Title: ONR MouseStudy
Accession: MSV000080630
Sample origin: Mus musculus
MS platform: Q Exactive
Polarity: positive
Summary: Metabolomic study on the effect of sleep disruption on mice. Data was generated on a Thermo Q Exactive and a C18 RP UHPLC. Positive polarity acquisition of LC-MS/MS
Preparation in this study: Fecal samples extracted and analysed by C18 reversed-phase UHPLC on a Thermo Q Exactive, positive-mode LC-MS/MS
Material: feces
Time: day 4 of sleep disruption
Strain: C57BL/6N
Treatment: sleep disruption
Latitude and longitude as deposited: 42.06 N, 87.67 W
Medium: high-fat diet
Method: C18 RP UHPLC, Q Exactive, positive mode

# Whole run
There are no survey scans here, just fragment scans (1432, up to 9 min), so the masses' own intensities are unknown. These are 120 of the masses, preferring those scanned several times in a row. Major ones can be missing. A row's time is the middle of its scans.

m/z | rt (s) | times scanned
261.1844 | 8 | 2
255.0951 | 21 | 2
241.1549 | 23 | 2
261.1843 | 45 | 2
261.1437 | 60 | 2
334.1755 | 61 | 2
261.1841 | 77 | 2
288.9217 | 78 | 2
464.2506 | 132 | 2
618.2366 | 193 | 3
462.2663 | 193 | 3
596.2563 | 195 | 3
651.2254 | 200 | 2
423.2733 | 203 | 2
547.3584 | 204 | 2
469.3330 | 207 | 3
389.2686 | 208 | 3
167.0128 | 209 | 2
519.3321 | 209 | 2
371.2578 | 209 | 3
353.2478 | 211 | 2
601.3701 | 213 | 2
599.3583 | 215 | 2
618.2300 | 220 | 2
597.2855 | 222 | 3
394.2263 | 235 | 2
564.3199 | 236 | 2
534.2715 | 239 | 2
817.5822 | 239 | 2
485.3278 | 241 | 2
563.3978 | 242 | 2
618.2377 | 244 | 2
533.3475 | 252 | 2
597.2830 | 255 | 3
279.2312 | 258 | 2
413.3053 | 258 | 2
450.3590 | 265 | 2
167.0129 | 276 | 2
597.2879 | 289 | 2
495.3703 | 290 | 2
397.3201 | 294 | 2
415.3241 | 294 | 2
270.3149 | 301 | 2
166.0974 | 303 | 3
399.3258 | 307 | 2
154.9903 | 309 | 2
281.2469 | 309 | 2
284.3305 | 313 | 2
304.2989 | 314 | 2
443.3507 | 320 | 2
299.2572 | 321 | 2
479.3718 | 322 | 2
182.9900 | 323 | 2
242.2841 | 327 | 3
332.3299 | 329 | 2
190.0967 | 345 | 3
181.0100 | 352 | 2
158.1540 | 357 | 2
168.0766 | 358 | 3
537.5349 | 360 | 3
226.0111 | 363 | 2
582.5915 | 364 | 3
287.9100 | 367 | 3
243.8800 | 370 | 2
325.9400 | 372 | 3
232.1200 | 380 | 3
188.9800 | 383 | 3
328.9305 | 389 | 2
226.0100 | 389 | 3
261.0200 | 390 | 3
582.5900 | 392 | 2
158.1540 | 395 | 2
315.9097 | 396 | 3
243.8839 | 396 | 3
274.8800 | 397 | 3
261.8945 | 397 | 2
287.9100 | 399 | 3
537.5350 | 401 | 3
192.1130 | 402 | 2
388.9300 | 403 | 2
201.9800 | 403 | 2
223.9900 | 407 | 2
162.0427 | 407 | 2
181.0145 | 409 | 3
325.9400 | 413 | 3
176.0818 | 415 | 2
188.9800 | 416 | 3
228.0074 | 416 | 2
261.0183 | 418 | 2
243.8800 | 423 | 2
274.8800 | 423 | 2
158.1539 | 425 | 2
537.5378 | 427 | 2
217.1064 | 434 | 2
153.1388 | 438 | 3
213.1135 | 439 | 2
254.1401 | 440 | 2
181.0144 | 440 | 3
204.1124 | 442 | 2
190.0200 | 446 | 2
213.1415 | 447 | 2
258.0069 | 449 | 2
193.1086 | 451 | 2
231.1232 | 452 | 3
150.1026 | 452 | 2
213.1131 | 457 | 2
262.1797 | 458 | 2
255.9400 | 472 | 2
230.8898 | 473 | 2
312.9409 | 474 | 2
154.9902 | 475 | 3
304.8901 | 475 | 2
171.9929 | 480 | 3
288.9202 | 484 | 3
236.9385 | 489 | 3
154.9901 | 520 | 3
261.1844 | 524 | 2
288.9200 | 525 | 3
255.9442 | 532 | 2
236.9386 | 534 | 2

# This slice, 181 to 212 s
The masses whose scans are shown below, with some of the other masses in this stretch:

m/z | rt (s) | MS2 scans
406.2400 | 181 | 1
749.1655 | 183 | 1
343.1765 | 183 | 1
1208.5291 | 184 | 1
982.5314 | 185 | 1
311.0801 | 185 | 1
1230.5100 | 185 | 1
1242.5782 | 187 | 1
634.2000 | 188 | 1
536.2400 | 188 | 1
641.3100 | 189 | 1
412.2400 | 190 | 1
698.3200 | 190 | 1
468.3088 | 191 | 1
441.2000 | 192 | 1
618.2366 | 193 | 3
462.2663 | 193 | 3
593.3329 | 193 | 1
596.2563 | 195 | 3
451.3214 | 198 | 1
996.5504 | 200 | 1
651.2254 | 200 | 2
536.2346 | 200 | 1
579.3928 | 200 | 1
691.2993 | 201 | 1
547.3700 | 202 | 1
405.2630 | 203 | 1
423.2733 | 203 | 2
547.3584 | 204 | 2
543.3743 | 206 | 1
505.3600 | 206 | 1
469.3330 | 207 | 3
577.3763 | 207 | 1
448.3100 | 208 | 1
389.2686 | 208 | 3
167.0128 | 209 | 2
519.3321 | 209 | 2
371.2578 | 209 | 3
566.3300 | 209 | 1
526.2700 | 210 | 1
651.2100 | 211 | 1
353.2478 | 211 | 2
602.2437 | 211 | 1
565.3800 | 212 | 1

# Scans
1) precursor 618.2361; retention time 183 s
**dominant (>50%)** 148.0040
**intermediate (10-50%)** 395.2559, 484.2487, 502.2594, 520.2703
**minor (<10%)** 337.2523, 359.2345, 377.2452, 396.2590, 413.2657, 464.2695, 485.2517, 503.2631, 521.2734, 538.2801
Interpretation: Tentatively 3-Sulfocholyltaurine, CC(CCC(=O)NCCS(=O)(=O)O)C1CCC2C3C(O)CC4CC(OS(=O)(=O)O)CCC4(C)C3CC(O)C12C or a related isomer (C26H45NO10S2, [M+Na]+). Estimated probability 0.52. Class: Steroids and steroid derivatives.
Peaks: 538.2801: C26H45NNaO7S+ loss of SO3; 520.2703: C26H43NNaO6S+ loss of H2O4S
Chance of each structure for C26H45NO10S2 [M+Na]+: 3-Sulfocholyltaurine, CC(CCC(=O)NCCS(=O)(=O)O)C1CCC2C3C(O)CC4CC(OS(=O)(=O)O)CCC4(C)C3CC(O)C12C 0.14; CC(CCC(=O)NCCS(=O)(=O)O)C1CCC2C3C(OS(=O)(=O)O)CC4CC(O)CCC4(C)C3CC(O)C12C 0.09; CC(CCC(=O)NCCS(=O)(=O)O)C1CCC2C3C(OS(=O)(=O)O)C(O)C4CC(O)CCC4(C)C3CCC12C 0.07; other 0.70

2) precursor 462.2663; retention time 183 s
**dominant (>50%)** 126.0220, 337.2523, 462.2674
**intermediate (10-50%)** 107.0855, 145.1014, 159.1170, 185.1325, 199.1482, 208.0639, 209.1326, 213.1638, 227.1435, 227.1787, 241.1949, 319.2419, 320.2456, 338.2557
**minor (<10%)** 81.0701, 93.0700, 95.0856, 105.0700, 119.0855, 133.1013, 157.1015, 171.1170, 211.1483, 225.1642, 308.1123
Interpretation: Tentative composition C26H40NO4S+. Estimated probability 0.64.
Peaks: 462.2674: precursor; 337.2523: C24H33O+; 319.2419: C24H31+; 241.1949: C18H25+; 227.1787: C17H23+; 227.1435: C16H19O+; 225.1642: C17H21+; 213.1638: C16H21+; 211.1483: C16H19+; 209.1326: C16H17+; 208.0639: C7H14NO4S+; 199.1482: C15H19+; 185.1325: C14H17+; 171.1170: C13H15+; 159.1170: C12H15+; 157.1015: C12H13+; 145.1014: C11H13+; 133.1013: C10H13+; 126.0220: C2H8NO3S+; 119.0855: C9H11+; 107.0855: C8H11+; 105.0700: C8H9+; 95.0856: C7H11+; 93.0700: C7H9+; 81.0701: C6H9+

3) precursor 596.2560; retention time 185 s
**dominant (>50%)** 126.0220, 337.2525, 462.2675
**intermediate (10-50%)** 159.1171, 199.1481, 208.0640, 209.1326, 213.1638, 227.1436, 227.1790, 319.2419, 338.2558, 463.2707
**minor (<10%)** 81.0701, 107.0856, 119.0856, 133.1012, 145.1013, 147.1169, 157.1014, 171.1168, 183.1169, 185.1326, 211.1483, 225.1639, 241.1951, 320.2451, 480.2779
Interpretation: Comes out with scan 1, and the two masses fit one molecule, C26H45NO10S2, as [M+Na]+ there and [M+H]+ here. Tentatively 3-Sulfocholyltaurine, CC(CCC(=O)NCCS(=O)(=O)O)C1CCC2C3C(O)CC4CC(OS(=O)(=O)O)CCC4(C)C3CC(O)C12C or a related isomer (C26H45NO10S2, [M+H]+). Estimated probability 0.52. Class: Steroids and steroid derivatives.
Peaks: 480.2779: C22H42NO10+; 462.2675: C22H40NO9+; 337.2525: C24H33O+; 319.2419: C24H31+; 241.1951: C18H25+; 227.1790: C17H23+; 227.1436: C16H19O+; 225.1639: C17H21+; 213.1638: C16H21+; 211.1483: C16H19+; 209.1326: C16H17+; 208.0640: C7H14NO4S+; 199.1481: C15H19+; 185.1326: C14H17+; 183.1169: C14H15+; 171.1168: C13H15+; 159.1171: C12H15+; 157.1014: C12H13+; 147.1169: C11H15+; 145.1013: C11H13+; 133.1012: C10H13+; 126.0220: C2H8NO3S+; 119.0856: C9H11+; 107.0856: C8H11+; 81.0701: C6H9+
Chance of each structure for C26H45NO10S2 [M+H]+: 3-Sulfocholyltaurine, CC(CCC(=O)NCCS(=O)(=O)O)C1CCC2C3C(O)CC4CC(OS(=O)(=O)O)CCC4(C)C3CC(O)C12C 0.40; CC(CCC(=O)NCCS(=O)(=O)O)C1CCC2C3C(OS(=O)(=O)O)CC4CC(O)CCC4(C)C3CC(O)C12C 0.13; CC(CCC(=O)NCCS(=O)(=O)O)C1CCC2C3C(OS(=O)(=O)O)C(O)C4CC(O)CCC4(C)C3CCC12C 0.06; other 0.41

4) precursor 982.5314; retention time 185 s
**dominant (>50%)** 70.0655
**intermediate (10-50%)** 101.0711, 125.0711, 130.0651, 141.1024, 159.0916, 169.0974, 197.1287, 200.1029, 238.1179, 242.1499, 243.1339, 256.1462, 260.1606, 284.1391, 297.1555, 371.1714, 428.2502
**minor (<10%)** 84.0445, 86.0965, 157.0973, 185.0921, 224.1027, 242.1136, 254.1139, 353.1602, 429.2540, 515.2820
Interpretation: Low-mass fragments fit 159.0916 C10H11N2+, 130.0651 C9H8N+, 101.0711 C4H9N2O+, 86.0965 C5H12N+, 84.0445 C4H6NO+, 70.0655 C4H8N+.

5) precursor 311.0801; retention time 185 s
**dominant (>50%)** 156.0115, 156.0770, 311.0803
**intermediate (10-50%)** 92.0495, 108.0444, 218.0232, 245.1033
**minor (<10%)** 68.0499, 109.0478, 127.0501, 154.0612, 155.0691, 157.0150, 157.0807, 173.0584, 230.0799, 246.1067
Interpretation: C12H14N4O4S, seen as [M+H]+. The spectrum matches Sulfadimethoxine, COc1cc(NS(=O)(=O)c2ccc(N)cc2)nc(OC)n1 (MSI level 2). Could also be Sulfadoxine (COc1ncnc(NS(=O)(=O)c2ccc(N)cc2)c1OC). Compound class: Benzenoids / Benzene and substituted derivatives.
Peaks: 311.0803: precursor; 245.1033: C12H13N4O2+ loss of H2O2S; 218.0232: C6H8N3O4S+ loss of C6H7N; 156.0770: C6H10N3O2+; 156.0115: C6H6NO2S+; 154.0612: C6H8N3O2+; 127.0501: C5H7N2O2+; 108.0444: C6H6NO+; 92.0495: C6H6N+

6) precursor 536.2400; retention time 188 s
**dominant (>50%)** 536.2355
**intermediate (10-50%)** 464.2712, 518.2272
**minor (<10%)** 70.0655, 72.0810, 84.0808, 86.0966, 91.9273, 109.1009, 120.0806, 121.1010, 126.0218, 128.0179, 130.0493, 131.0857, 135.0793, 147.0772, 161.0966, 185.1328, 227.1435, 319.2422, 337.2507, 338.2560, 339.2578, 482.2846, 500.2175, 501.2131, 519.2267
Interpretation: Mass differences fit H2O to 518.2272, 2 H2O to 500.2175. Low-mass fragments fit 131.0857 C10H11+, 121.1010 C9H13+, 120.0806 C8H10N+, 109.1009 C8H13+, 86.0966 C5H12N+, 84.0808 C5H10N+, 72.0810 C4H10N+, 70.0655 C4H8N+.

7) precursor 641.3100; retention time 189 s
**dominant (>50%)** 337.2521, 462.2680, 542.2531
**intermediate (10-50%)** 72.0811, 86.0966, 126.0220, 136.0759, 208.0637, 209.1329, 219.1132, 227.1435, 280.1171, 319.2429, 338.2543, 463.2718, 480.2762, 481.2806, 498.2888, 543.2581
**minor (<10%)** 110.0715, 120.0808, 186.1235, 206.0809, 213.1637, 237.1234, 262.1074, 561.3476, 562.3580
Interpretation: Low-mass fragments fit 120.0808 C8H10N+, 86.0966 C5H12N+, 72.0811 C4H10N+.

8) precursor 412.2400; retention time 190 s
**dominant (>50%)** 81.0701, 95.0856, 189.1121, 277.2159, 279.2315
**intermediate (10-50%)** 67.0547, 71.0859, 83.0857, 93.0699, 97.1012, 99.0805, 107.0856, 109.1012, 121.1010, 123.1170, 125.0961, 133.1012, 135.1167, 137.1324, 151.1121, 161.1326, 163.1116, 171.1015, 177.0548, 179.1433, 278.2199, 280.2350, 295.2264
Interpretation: Ion C18H38NO7S+, likely [M+NH4]+ of C18H34O7S; structure open. Estimated probability 0.85.
Peaks: 189.1121: C9H17O4+; 179.1433: C12H19O+; 177.0548: C10H9O3+; 171.1015: C9H15O3+; 163.1116: C11H15O+; 161.1326: C12H17+; 151.1121: C10H15O+; 137.1324: C10H17+; 135.1167: C10H15+; 133.1012: C10H13+; 125.0961: C8H13O+; 123.1170: C9H15+; 121.1010: C9H13+; 109.1012: C8H13+; 107.0856: C8H11+; 99.0805: C6H11O+; 97.1012: C7H13+; 95.0856: C7H11+; 93.0699: C7H9+; 83.0857: C6H11+; 81.0701: C6H9+; 71.0859: C5H11+; 67.0547: C5H7+

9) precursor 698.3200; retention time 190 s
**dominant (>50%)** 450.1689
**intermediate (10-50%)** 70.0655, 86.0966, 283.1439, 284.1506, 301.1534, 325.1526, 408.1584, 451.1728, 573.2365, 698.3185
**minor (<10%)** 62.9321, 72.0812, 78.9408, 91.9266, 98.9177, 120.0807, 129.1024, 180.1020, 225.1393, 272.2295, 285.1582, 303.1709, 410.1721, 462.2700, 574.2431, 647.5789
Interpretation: Ion C35H48N5O8S+, likely [M+H]+ of C35H47N5O8S; structure open. A better scan would help confirm this. Estimated probability 0.75.
Peaks: 698.3185: precursor; 573.2365: C28H37N4O7S+; 180.1020: C10H14NO2+; 120.0807: C8H10N+; 86.0966: C5H12N+; 72.0812: C4H10N+; 70.0655: C4H8N+

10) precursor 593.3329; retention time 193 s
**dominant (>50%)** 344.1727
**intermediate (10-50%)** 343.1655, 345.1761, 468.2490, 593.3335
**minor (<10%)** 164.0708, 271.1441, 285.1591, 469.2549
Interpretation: Ion C33H45N4O6+, likely [M+H]+ of C33H44N4O6; structure open. Estimated probability 0.74. Class: Tetrapyrroles and derivatives.
Peaks: 593.3335: precursor; 468.2490: C26H34N3O5+; 344.1727: C19H24N2O4+•; 343.1655: C19H23N2O4+; 285.1591: C17H21N2O2+
Chance of each structure for C33H44N4O6 [M+H]+: CCC1=C(C)C(Cc2[nH]c(C=C3N=C(CC4NC(=O)C(C)C4CC)C(C)=C3CCC(=O)O)c(CCC(=O)O)c2C)NC1=O (in silico) 0.16; other 0.84

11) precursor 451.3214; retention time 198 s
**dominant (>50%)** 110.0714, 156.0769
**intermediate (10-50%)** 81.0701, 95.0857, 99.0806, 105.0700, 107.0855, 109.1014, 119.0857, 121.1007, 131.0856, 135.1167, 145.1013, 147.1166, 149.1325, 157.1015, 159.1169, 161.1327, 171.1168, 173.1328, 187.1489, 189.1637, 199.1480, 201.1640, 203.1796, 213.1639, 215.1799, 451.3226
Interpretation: The ion is C30H43O3+. Estimated probability 1.00. Class: Prenol lipids.
Peaks: 451.3226: precursor; 215.1799: C16H23+; 213.1639: C16H21+; 203.1796: C15H23+; 201.1640: C15H21+; 199.1480: C15H19+; 189.1637: C14H21+; 187.1489: C14H19+; 173.1328: C13H17+; 171.1168: C13H15+; 161.1327: C12H17+; 159.1169: C12H15+; 157.1015: C12H13+; 149.1325: C11H17+; 147.1166: C11H15+; 145.1013: C11H13+; 135.1167: C10H15+; 131.0856: C10H11+; 121.1007: C9H13+; 119.0857: C9H11+; 109.1014: C8H13+; 107.0855: C8H11+; 105.0700: C8H9+; 99.0806: C6H11O+; 95.0857: C7H11+; 81.0701: C6H9+

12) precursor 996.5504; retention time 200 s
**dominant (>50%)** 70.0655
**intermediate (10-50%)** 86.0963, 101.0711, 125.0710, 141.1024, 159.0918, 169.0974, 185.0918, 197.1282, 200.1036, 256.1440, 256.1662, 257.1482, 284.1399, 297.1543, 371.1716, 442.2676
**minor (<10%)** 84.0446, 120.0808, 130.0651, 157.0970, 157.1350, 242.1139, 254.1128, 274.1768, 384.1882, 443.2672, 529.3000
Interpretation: Ion C48H74N11O12+, likely [M+H]+ of C48H73N11O12; structure open. Estimated probability 0.86. Class: Polypeptides.
Peaks: 284.1399: C16H18N3O2+; 256.1662: C12H22N3O3+; 256.1440: C15H18N3O+; 200.1036: C8H14N3O3+; 197.1282: C10H17N2O2+; 185.0918: C8H13N2O3+; 169.0974: C8H13N2O2+; 159.0918: C10H11N2+; 157.0970: C7H13N2O2+; 141.1024: C7H13N2O+; 130.0651: C9H8N+; 125.0710: C6H9N2O+; 120.0808: C8H10N+; 101.0711: C4H9N2O+; 86.0963: C5H12N+; 84.0446: C4H6NO+; 70.0655: C4H8N+

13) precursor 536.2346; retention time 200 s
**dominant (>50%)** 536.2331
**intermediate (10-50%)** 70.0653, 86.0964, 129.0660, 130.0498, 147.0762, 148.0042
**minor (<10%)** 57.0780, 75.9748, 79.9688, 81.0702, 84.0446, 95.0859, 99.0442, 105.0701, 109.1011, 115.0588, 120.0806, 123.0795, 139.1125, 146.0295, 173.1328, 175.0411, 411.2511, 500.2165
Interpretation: Mass differences fit 2 H2O to 500.2165. Low-mass fragments fit 173.1328 C13H17+, 147.0762 C5H11N2O3+, 139.1125 C9H15O+, 130.0498 C5H8NO3+, 120.0806 C8H10N+, 109.1011 C8H13+, 105.0701 C8H9+, 95.0859 C7H11+, 86.0964 C5H12N+, 84.0446 C4H6NO+, 81.0702 C6H9+, 70.0653 C4H8N+.

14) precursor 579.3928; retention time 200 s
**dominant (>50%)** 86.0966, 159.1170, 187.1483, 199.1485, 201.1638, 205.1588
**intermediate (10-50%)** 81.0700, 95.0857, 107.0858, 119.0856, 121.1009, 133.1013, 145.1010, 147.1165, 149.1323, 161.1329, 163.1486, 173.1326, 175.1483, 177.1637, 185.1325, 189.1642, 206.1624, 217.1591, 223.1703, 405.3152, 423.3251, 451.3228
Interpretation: Low-mass fragments fit 173.1326 C13H17+, 163.1486 C12H19+, 161.1329 C12H17+, 159.1170 C12H15+, 149.1323 C11H17+, 147.1165 C11H15+, 145.1010 C11H13+, 133.1013 C10H13+, 121.1009 C9H13+, 119.0856 C9H11+, 107.0858 C8H11+, 95.0857 C7H11+, 86.0966 C5H12N+, 81.0700 C6H9+.

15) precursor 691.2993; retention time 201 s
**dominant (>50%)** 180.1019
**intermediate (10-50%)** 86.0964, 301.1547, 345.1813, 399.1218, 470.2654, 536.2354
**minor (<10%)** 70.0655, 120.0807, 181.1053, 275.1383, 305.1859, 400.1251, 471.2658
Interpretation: Low-mass fragments fit 120.0807 C8H10N+, 86.0964 C5H12N+.

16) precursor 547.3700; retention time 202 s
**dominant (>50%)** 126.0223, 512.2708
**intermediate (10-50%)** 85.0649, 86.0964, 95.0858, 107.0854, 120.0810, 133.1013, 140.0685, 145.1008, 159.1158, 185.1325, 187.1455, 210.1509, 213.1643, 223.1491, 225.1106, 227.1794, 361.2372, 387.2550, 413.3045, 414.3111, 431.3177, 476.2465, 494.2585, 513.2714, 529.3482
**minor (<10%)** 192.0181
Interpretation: Low-mass fragments fit 145.1008 C11H13+, 133.1013 C10H13+, 120.0810 C8H10N+, 107.0854 C8H11+, 95.0858 C7H11+, 86.0964 C5H12N+.

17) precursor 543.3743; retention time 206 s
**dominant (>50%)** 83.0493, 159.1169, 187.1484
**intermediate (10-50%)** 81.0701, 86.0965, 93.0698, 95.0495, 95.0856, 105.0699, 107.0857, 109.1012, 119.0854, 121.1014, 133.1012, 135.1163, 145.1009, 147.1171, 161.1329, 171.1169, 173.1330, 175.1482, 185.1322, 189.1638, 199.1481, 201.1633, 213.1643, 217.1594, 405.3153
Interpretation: Low-mass fragments fit 173.1330 C13H17+, 171.1169 C13H15+, 161.1329 C12H17+, 159.1169 C12H15+, 147.1171 C11H15+, 145.1009 C11H13+, 135.1163 C10H15+, 133.1012 C10H13+, 121.1014 C9H13+, 119.0854 C9H11+, 109.1012 C8H13+, 107.0857 C8H11+, 105.0699 C8H9+, 95.0856 C7H11+, 93.0698 C7H9+, 86.0965 C5H12N+, 81.0701 C6H9+.

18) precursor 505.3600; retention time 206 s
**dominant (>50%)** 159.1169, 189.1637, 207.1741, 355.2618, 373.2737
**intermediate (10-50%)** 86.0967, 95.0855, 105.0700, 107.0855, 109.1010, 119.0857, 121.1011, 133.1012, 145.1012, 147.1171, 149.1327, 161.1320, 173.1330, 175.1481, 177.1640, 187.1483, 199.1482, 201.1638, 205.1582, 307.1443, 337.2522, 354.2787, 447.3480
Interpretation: Low-mass fragments fit 173.1330 C13H17+, 161.1320 C12H17+, 159.1169 C12H15+, 149.1327 C11H17+, 147.1171 C11H15+, 145.1012 C11H13+, 133.1012 C10H13+, 121.1011 C9H13+, 119.0857 C9H11+, 109.1010 C8H13+, 107.0855 C8H11+, 105.0700 C8H9+, 95.0855 C7H11+, 86.0967 C5H12N+.

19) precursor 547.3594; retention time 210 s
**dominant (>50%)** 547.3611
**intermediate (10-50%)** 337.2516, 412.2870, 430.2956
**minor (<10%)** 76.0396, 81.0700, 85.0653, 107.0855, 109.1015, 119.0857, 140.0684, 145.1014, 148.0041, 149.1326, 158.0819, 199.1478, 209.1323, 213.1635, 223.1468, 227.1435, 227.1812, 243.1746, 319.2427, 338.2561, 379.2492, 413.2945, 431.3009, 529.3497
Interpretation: Tentative composition C32H51O7+. A better scan would help confirm this. Estimated probability 0.51.
Peaks: 547.3611: precursor; 529.3497: C32H49O6+ loss of H2O; 379.2492: C22H35O5+; 337.2516: C24H33O+; 243.1746: C17H23O+; 227.1812: C17H23+; 227.1435: C16H19O+; 223.1468: C17H19+; 213.1635: C16H21+; 209.1323: C16H17+; 199.1478: C15H19+; 149.1326: C11H17+; 145.1014: C11H13+; 119.0857: C9H11+; 109.1015: C8H13+; 107.0855: C8H11+; 85.0653: C5H9O+; 81.0700: C6H9+

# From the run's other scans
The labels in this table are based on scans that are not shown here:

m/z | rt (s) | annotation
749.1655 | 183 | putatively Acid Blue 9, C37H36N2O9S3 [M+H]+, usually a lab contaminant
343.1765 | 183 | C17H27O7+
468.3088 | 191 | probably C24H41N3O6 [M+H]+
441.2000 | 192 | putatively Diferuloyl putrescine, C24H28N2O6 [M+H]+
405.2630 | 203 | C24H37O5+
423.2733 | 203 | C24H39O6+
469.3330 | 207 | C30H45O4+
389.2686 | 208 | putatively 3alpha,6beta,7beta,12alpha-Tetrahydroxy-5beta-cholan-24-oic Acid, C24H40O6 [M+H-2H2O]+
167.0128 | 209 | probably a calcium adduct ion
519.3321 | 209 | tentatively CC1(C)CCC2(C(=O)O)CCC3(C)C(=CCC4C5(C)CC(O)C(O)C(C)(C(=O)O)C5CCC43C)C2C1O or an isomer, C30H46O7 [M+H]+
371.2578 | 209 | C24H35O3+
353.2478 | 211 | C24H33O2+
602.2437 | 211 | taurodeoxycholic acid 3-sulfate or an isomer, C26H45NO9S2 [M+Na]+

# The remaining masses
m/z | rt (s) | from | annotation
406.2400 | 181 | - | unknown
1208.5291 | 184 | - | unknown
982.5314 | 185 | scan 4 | unknown
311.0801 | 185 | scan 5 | putatively Sulfadimethoxine or an isomer, C12H14N4O4S [M+H]+, often an added standard
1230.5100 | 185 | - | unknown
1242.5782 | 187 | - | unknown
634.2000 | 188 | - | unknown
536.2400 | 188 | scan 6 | unknown
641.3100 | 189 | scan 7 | unknown
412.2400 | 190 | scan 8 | probably C18H34O7S [M+NH4]+
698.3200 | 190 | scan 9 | probably C35H47N5O8S [M+H]+
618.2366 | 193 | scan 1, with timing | probably [M+Na]+ of the molecule that gives 596.2563 (tentatively 3-Sulfocholyltaurine or an isomer)
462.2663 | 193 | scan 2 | tentatively C26H40NO4S+
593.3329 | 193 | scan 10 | probably C33H44N4O6 [M+H]+
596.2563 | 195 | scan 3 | tentatively 3-Sulfocholyltaurine or an isomer, C26H45NO10S2 [M+H]+
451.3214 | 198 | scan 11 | C30H43O3+
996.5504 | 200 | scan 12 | probably C48H73N11O12 [M+H]+
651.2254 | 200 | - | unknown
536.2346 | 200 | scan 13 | unknown
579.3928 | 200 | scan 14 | unknown
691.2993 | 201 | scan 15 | unknown
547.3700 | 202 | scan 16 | unknown
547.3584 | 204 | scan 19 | tentatively C32H51O7+
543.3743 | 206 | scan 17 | unknown
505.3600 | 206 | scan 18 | unknown
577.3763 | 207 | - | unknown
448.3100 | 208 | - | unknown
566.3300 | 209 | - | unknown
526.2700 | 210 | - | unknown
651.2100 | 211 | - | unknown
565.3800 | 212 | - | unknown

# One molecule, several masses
- At 195 s, 2 masses probably come from one molecule, tentatively 3-Sulfocholyltaurine or an isomer (C26H45NO10S2): 596.2563 [M+H]+ and 618.2366 [M+Na]+.